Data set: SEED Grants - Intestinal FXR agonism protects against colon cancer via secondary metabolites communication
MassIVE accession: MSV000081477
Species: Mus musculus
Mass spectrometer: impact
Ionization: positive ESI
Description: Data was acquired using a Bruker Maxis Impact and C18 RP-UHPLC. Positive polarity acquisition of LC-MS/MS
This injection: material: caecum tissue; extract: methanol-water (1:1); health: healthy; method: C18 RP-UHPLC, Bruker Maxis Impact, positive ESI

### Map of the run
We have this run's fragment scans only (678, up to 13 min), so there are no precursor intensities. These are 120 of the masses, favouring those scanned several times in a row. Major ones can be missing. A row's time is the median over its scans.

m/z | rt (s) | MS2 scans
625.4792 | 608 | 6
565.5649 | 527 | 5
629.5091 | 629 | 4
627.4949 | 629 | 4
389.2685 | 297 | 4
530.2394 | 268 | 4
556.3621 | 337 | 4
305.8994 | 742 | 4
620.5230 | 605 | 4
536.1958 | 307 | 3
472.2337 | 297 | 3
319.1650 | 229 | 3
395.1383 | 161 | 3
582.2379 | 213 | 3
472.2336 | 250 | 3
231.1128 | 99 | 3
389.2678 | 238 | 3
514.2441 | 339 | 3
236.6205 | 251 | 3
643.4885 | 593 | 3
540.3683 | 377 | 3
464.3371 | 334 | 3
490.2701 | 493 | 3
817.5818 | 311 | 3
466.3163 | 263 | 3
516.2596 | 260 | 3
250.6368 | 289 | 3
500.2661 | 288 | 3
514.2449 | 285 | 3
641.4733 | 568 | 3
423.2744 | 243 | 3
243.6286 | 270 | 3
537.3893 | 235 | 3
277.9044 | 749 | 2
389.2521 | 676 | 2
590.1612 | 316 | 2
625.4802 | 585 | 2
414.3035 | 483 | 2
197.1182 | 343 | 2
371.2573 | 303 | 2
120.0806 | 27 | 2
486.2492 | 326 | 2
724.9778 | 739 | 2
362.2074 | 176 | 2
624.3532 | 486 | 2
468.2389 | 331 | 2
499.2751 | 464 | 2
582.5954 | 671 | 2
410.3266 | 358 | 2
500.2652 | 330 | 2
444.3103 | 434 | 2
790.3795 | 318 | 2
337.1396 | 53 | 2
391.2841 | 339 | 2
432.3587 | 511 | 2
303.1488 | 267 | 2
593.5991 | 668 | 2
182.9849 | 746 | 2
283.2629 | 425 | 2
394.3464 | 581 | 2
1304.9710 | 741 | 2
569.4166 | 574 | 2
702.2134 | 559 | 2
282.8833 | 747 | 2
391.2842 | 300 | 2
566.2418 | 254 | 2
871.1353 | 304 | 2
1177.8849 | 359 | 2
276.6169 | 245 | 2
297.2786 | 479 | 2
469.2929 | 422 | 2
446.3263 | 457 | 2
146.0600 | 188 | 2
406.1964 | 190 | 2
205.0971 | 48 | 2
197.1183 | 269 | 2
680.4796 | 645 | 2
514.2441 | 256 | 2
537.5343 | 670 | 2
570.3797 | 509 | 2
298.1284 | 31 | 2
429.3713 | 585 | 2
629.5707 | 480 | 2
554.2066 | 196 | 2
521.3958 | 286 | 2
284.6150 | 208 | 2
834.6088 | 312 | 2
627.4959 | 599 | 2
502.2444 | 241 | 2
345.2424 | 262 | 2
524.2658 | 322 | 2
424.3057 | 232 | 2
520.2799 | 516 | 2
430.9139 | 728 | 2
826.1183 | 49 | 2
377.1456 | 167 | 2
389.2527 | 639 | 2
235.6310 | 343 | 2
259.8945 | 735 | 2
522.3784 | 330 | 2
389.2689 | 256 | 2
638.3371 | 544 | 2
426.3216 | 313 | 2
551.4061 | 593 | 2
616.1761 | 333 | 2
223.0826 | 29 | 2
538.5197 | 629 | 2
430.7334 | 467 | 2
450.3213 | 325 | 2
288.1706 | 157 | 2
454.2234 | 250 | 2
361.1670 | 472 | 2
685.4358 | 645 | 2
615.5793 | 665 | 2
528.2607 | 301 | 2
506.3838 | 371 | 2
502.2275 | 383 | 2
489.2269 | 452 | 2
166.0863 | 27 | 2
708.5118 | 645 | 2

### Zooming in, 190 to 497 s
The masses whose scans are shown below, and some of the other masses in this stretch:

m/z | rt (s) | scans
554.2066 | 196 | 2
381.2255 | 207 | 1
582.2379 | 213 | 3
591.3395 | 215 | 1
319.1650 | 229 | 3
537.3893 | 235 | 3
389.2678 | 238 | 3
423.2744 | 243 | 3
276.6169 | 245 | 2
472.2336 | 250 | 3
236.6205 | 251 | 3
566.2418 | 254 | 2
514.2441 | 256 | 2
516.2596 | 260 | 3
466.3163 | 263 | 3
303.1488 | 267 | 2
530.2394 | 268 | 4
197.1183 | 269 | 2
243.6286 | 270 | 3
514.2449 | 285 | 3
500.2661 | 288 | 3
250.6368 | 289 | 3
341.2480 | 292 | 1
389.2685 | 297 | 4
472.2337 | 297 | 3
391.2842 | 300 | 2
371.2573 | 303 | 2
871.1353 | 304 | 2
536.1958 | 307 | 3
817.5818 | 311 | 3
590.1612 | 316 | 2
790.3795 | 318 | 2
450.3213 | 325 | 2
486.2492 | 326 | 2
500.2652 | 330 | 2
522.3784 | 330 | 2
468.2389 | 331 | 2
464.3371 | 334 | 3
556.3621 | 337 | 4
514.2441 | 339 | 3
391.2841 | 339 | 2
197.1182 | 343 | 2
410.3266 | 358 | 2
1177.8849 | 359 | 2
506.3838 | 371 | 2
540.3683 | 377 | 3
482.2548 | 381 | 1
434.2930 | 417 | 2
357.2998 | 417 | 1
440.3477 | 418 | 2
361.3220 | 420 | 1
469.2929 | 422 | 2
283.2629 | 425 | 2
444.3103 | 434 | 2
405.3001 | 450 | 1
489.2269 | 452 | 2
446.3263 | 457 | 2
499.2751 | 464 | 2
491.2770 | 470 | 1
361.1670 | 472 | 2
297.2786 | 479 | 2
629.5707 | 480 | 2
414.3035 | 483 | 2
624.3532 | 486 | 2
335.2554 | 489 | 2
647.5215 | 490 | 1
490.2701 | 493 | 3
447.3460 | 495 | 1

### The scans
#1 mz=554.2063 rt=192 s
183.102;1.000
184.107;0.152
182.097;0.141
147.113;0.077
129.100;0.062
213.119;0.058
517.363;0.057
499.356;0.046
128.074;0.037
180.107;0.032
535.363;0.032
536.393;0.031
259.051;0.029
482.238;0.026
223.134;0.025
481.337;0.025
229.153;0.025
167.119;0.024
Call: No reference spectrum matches. Formula: undetermined. Low-mass fragments fit 147.113 C6H15N2O2+.

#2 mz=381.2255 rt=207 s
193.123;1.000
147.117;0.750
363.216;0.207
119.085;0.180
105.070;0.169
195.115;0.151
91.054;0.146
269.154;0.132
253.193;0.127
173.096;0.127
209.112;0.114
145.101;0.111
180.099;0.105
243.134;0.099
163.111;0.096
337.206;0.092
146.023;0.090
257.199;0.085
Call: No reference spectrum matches. Formula: undetermined. Losses from the precursor: H2O to 363.216. Low-mass fragments fit 147.117 C11H15+, 145.101 C11H13+, 105.070 C8H9+, 91.054 C7H7+.

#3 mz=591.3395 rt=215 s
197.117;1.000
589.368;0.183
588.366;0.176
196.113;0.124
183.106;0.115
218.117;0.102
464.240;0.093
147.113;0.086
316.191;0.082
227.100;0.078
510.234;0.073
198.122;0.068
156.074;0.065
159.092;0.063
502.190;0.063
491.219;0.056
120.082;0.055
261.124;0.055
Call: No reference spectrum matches. Formula: undetermined. Low-mass fragments fit 159.092 C10H11N2+, 147.113 C6H15N2O2+.

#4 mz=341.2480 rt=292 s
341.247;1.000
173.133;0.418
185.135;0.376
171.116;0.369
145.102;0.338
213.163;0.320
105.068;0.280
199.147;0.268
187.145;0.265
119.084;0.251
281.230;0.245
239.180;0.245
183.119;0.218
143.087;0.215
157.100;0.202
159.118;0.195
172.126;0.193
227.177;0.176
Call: The ion is C23H33O2+. This scan alone may not settle the call.

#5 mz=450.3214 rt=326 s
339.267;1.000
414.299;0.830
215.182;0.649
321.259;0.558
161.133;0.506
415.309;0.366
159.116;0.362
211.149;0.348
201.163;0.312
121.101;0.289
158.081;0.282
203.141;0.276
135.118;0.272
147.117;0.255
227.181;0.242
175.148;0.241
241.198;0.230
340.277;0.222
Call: [M+H]+ of C26H43NO5, probably Glycoursodeoxycholic acid, CC(CCC(=O)NCC(=O)O)C1CCC2C3C(O)CC4CC(O)CCC4(C)C3CCC12C. Class: Steroids and steroid derivatives.
Peaks: 414.299 = C26H40NO3+ loss of 2 H2O; 340.277 = C24H36O+•; 339.267 = C24H35O+; 201.163 = C15H21+; 175.148 = C13H19+; 161.133 = C12H17+; 159.116 = C12H15+; 158.081 = C7H12NO3+ from *C(C)CCC(=O)NCC(=O)O; 147.117 = C11H15+; 135.118 = C10H15+; 121.101 = C9H13+
Possible structures for C26H43NO5 [M+H]+ (probability): Glycoursodeoxycholic acid, CC(CCC(=O)NCC(=O)O)C1CCC2C3C(O)CC4CC(O)CCC4(C)C3CCC12C 0.81; glycodeoxycholic acid, CC(CCC(=O)NCC(=O)O)C1CCC2C3CCC4CC(O)CCC4(C)C3CC(O)C12C 0.03; none of these 0.16

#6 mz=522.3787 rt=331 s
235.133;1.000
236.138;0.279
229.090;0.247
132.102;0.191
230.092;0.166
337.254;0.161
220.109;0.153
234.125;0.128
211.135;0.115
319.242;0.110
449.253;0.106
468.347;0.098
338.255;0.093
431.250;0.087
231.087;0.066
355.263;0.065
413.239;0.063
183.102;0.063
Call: Tentative composition C30H52NO6+.
Peaks: 468.347 = C30H46NO3+ loss of 3 H2O; 235.133 = C14H19O3+; 234.125 = C14H18O3+•; 220.109 = C13H16O3+•; 211.135 = C15H17N+•; 132.102 = C6H14NO2+
Possible structures (probability): COC(=O)C(NC(=O)CCC(C)C1CCC2C3C(O)CC4CC(O)CCC4(C)C3CC(O)C12C)C(C)C as [M+H]+ 0.04; CCOC(=O)CCCNC(=O)CCC(C)C1CCC2C3C(O)CC4CC(O)CCC4(C)C3CC(O)C12C as [M+H]+ 0.04; CC(CCC(=O)OC1CCCC(=O)C1)C1CCC2C3C(O)CC4CC(O)CCC4(C)C3CC(O)C12C as [M+NH4]+ 0.04; CC(CCC(=O)NCCCCCC(=O)O)C1CCC2C3C(O)CC4CC(O)CCC4(C)C3CC(O)C12C as [M+H]+ 0.03; none of these 0.85

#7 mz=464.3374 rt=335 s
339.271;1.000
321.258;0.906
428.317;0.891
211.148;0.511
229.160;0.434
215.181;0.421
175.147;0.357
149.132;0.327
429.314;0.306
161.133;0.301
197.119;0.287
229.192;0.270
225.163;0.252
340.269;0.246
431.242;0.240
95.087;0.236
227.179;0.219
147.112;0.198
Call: The ion is C27H46NO5+. This scan alone may not settle the call.

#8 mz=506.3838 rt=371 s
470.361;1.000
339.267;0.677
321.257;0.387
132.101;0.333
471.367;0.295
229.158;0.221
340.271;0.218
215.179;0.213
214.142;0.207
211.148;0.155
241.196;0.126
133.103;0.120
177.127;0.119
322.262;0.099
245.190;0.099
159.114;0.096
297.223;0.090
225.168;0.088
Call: Likely leucinodeoxycholic acid, CC(C)CC(NC(=O)CCC(C)C1CCC2C3CCC4CC(O)CCC4(C)C3CC(O)C12C)C(=O)O or a close isomer (C30H51NO5, [M+H]+). Class: Steroids and steroid derivatives.
Peaks: 470.361 = C30H48NO3+ loss of 2 H2O; 245.190 = C17H25O+; 229.158 = C16H21O+; 215.179 = C16H23+; 211.148 = C16H19+; 177.127 = C12H17O+; 132.101 = C6H14NO2+

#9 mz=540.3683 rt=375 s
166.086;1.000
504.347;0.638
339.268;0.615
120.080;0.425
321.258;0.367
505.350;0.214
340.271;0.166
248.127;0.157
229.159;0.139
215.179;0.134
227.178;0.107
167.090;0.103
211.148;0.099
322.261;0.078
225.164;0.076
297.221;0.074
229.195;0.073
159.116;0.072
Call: [M+H]+ of C33H49NO5, probably Phe-DCA, CC(CCC(=O)NC(Cc1ccccc1)C(=O)O)C1CCC2C3CCC4CC(O)CCC4(C)C3CC(O)C12C. Class: Steroids and steroid derivatives.
Peaks: 504.347 = C33H46NO3+ loss of 2 H2O; 339.268 = C24H35O+; 321.258 = C24H33+; 297.221 = C21H29O+; 248.127 = C14H18NO3+ from *C(C)CCC(=O)NC(Cc1ccccc1)C(=O)O; 229.195 = C17H25+; 229.159 = C16H21O+; 227.178 = C17H23+; 225.164 = C17H21+; 215.179 = C16H23+; 211.148 = C16H19+; 166.086 = C9H12NO2+ from *NC(Cc1ccccc1)C(=O)O; 159.116 = C12H15+; 120.080 = C8H10N+ phenylalanine immonium
Possible structures for C33H49NO5 [M+H]+ (probability): Phe-DCA, CC(CCC(=O)NC(Cc1ccccc1)C(=O)O)C1CCC2C3CCC4CC(O)CCC4(C)C3CC(O)C12C 0.73; Phenylalanine conjugated chenodeoxycholic acid, CC(CCC(=O)NC(Cc1ccccc1)C(=O)O)C1CCC2C3C(O)CC4CC(O)CCC4(C)C3CCC12C 0.04; none of these 0.23

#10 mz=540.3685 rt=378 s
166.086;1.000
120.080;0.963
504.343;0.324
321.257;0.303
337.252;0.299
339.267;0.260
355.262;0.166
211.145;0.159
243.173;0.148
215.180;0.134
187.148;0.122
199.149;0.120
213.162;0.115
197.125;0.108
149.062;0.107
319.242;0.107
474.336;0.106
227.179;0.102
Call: [M+H]+ of C33H49NO5, probably Phe-DCA, CC(CCC(=O)NC(Cc1ccccc1)C(=O)O)C1CCC2C3CCC4CC(O)CCC4(C)C3CC(O)C12C. Class: Steroids and steroid derivatives.
Peaks: 474.336 = C32H44NO2+; 355.262 = C24H35O2+; 339.267 = C24H35O+; 337.252 = C24H33O+; 321.257 = C24H33+; 319.242 = C24H31+; 227.179 = C17H23+; 215.180 = C16H23+; 187.148 = C14H19+; 166.086 = C9H12NO2+ from *NC(Cc1ccccc1)C(=O)O; 120.080 = C8H10N+ phenylalanine immonium
Possible structures for C33H49NO5 [M+H]+ (probability): Phe-DCA, CC(CCC(=O)NC(Cc1ccccc1)C(=O)O)C1CCC2C3CCC4CC(O)CCC4(C)C3CC(O)C12C 0.70; Phenylalanine conjugated chenodeoxycholic acid, CC(CCC(=O)NC(Cc1ccccc1)C(=O)O)C1CCC2C3C(O)CC4CC(O)CCC4(C)C3CCC12C 0.04; none of these 0.26

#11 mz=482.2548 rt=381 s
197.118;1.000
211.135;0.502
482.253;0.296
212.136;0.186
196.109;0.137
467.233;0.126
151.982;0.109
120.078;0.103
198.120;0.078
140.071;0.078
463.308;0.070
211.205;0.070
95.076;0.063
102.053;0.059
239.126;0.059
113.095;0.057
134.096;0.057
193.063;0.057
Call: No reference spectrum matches. Formula: undetermined. Low-mass fragments fit 140.071 C7H10NO2+, 134.096 C9H12N+, 113.095 C7H13O+.

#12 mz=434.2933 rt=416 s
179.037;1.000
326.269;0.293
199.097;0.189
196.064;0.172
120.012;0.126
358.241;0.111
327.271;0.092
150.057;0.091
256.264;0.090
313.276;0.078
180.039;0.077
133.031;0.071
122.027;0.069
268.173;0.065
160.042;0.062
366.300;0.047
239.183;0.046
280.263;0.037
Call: Tentatively CCCCCCCCCCCCCCCC(=O)NC(CSCC(O)CO)C(=O)O or a related isomer (C22H43NO5S, [M+H]+). Class: Carboxylic acids and derivatives.
Peaks: 366.300 = C22H40NO3+; 358.241 = C19H36NO3S+ loss of C3H8O2; 326.269 = C19H36NO3+; 256.264 = C16H34NO+; 239.183 = C15H27S+; 199.097 = C10H15O4+; 196.064 = C6H14NO4S+; 179.037 = C6H11O4S+; 160.042 = C6H10NO2S+; 133.031 = C5H9O2S+; 122.027 = C3H8NO2S+

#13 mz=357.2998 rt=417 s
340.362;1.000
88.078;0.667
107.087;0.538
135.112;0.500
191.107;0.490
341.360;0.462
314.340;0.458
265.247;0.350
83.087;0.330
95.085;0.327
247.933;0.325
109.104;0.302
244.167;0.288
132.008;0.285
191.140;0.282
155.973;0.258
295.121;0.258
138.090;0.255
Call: Tentative composition C21H41O4+. Much of the strong signal is not assigned to this ion.

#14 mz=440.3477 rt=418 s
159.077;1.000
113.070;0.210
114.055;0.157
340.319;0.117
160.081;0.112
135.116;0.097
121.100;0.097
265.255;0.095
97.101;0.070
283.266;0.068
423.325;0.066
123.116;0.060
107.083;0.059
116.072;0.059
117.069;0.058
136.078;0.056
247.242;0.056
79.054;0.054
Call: C24H46N3O4+; most likely C24H45N3O4 as [M+H]+. No structure assigned. Class: Carboxylic acids and derivatives. This scan alone may not settle the call.
Peaks: 247.242 = C18H31+; 159.077 = C6H11N2O3+; 135.116 = C10H15+; 123.116 = C9H15+; 117.069 = C9H9+; 114.055 = C5H8NO2+; 97.101 = C7H13+; 79.054 = C6H7+

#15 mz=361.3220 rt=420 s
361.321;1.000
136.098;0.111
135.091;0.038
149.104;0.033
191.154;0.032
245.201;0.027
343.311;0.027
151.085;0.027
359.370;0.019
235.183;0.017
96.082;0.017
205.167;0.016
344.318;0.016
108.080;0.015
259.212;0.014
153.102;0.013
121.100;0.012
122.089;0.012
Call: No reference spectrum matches. Formula: undetermined. Losses from the precursor: H2O to 343.311. Low-mass fragments fit 153.102 C8H13N2O+.

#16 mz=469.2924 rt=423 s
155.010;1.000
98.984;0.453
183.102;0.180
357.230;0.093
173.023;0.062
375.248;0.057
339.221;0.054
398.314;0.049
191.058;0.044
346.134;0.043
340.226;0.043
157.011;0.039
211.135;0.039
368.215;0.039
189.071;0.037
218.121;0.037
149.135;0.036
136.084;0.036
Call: A weak lead: LPG O-16:1, C22H45O8P, [M+H]+.
Peaks: 155.010 = C3H8O5P+; 98.984 = H4O4P+

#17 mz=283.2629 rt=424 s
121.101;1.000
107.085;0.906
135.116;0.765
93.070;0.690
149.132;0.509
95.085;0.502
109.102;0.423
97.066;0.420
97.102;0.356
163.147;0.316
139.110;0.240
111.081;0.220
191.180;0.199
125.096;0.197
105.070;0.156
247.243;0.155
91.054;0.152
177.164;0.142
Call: C18H35O2+; most likely C18H34O2 as [M+H]+. No structure assigned. Class: Fatty Acyls.
Peaks: 149.132 = C11H17+; 135.116 = C10H15+; 125.096 = C8H13O+; 121.101 = C9H13+; 111.081 = C7H11O+; 109.102 = C8H13+; 107.085 = C8H11+; 105.070 = C8H9+; 97.102 = C7H13+; 95.085 = C7H11+; 93.070 = C7H9+; 91.054 = C7H7+

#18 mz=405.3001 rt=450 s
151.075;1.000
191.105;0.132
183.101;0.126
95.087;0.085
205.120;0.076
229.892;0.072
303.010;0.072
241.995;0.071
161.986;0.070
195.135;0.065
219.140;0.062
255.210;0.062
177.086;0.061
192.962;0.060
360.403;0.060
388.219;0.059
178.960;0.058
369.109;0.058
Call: Tentative composition C25H41O4+.
Peaks: 255.210 = C19H27+; 183.101 = C10H15O3+; 151.075 = C9H11O2+
Possible structures for C25H40O4 [M+H]+ (probability): 11'-Carboxy-gamma-chromanol, Cc1c(O)cc2c(c1C)OC(C)(CCCC(C)CCCC(C)CCC(=O)O)CC2 0.17; methyl 2,4-dimethoxy-6-pentadec-8-enylbenzoate, CCCCCCC=CCCCCCCCc1cc(OC)cc(OC)c1C(=O)OC 0.05; none of these 0.78

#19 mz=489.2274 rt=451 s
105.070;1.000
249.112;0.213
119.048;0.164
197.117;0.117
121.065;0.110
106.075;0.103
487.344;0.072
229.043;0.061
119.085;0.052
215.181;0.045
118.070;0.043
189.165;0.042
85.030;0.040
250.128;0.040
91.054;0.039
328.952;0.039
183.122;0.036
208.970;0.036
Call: Tentative composition C30H33O6+. Another ion of the same compound would help confirm this.
Peaks: 249.112 = C14H17O4+; 197.117 = C11H17O3+; 121.065 = C8H9O+; 119.085 = C9H11+; 119.048 = C8H7O+; 105.070 = C8H9+

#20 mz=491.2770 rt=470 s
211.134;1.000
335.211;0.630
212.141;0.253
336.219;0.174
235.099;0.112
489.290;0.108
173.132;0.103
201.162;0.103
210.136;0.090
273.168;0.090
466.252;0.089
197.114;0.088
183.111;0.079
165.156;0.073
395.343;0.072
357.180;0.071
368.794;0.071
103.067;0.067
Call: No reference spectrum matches. Formula: undetermined. Low-mass fragments fit 173.132 C13H17+.

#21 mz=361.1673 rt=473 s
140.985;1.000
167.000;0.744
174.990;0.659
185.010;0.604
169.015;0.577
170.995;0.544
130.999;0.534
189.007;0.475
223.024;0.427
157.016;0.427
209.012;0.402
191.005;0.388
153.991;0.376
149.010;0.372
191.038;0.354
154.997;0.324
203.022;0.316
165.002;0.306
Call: Likely metal adduct ion.

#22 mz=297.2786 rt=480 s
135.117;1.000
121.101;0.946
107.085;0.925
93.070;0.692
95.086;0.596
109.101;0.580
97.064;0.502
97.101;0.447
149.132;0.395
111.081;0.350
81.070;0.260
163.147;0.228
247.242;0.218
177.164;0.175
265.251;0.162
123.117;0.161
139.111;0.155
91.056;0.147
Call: C19H37O2+; most likely C19H36O2 as [M+H]+. No structure assigned. Class: Fatty Acyls.
Peaks: 247.242 = C18H31+; 163.147 = C12H19+; 149.132 = C11H17+; 139.111 = C9H15O+; 135.117 = C10H15+; 123.117 = C9H15+; 121.101 = C9H13+; 111.081 = C7H11O+; 109.101 = C8H13+; 107.085 = C8H11+; 97.101 = C7H13+; 97.064 = C6H9O+; 95.086 = C7H11+; 93.070 = C7H9+; 81.070 = C6H9+

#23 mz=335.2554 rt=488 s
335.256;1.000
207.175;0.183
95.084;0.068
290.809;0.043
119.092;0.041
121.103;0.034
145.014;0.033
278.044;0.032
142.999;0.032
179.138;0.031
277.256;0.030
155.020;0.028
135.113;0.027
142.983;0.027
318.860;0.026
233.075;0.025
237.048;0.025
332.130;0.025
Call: Tentative composition C19H36NaO3+. Another ion of the same compound would help confirm this.

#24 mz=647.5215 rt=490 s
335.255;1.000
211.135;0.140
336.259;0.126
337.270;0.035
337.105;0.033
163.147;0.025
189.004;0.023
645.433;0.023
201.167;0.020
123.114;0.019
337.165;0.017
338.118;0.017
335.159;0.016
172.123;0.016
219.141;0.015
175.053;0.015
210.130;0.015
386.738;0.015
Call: Tentative composition C38H72NaO6+.
Peaks: 335.255 = C19H36NaO3+

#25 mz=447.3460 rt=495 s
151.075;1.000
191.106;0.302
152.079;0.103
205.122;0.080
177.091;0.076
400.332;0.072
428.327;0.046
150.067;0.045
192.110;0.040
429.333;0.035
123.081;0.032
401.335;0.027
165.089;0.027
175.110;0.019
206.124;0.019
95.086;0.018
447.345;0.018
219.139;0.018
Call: Tentatively 13'-Carboxy-gamma-tocopherol, Cc1c(O)cc2c(c1C)OC(C)(CCCC(C)CCCC(C)CCCC(C)C(=O)O)CC2 or a related isomer (C28H46O4, [M+H]+). Class: Prenol lipids.
Peaks: 447.345 = C28H47O4+ (precursor); 205.122 = C13H17O2+; 191.106 = C12H15O2+; 177.091 = C11H13O2+; 151.075 = C9H11O2+

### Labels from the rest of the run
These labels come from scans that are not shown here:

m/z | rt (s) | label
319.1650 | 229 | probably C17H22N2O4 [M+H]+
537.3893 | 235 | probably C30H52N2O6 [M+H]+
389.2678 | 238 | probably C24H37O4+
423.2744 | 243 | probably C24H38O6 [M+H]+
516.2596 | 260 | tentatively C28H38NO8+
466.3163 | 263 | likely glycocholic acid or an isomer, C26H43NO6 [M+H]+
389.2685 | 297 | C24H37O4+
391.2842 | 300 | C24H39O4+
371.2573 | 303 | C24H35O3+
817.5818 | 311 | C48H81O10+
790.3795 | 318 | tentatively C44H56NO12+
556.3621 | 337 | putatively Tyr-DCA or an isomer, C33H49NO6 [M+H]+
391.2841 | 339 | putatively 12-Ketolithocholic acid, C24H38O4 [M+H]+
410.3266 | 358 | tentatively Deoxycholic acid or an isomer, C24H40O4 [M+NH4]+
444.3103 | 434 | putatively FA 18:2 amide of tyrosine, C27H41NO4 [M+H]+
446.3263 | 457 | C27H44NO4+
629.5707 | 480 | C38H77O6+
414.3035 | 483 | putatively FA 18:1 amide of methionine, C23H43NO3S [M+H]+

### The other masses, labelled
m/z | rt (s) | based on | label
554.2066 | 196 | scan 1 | unassigned
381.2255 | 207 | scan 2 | unassigned
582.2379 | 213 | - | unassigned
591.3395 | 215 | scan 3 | unassigned
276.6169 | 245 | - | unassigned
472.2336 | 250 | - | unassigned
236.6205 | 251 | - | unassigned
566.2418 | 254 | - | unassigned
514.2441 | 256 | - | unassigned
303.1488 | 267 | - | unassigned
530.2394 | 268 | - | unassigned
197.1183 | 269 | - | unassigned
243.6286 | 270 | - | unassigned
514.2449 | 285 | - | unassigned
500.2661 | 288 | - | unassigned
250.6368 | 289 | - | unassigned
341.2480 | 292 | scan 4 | probably C23H33O2+
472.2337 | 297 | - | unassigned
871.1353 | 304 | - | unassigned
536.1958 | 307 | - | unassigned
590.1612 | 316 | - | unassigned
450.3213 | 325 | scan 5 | likely Glycoursodeoxycholic acid, C26H43NO5 [M+H]+
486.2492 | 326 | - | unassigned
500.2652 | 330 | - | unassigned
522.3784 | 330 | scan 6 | tentatively C30H52NO6+
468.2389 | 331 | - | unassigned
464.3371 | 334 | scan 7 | probably C27H46NO5+
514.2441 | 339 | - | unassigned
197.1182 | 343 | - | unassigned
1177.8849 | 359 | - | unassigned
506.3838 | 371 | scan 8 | likely leucinodeoxycholic acid or an isomer, C30H51NO5 [M+H]+
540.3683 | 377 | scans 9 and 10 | likely Phe-DCA, C33H49NO5 [M+H]+
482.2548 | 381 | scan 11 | unassigned
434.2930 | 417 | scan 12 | tentatively CCCCCCCCCCCCCCCC(=O)NC(CSCC(O)CO)C(=O)O or an isomer, C22H43NO5S [M+H]+
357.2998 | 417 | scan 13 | tentatively C21H41O4+ (the spectrum may be mixed)
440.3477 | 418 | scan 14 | probably C24H45N3O4 [M+H]+
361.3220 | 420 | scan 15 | unassigned
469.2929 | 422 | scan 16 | tentatively LPG O-16:1, C22H45O8P [M+H]+
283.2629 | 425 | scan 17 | probably C18H34O2 [M+H]+
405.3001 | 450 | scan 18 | tentatively C25H41O4+
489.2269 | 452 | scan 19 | tentatively C30H33O6+
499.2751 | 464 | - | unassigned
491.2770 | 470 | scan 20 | unassigned
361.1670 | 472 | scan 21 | probably a metal adduct ion
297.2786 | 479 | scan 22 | probably C19H36O2 [M+H]+
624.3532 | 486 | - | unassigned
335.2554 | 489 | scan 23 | tentatively C19H36NaO3+
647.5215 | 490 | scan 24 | tentatively C38H72NaO6+
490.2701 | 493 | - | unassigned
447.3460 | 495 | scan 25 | tentatively 13'-Carboxy-gamma-tocopherol or an isomer, C28H46O4 [M+H]+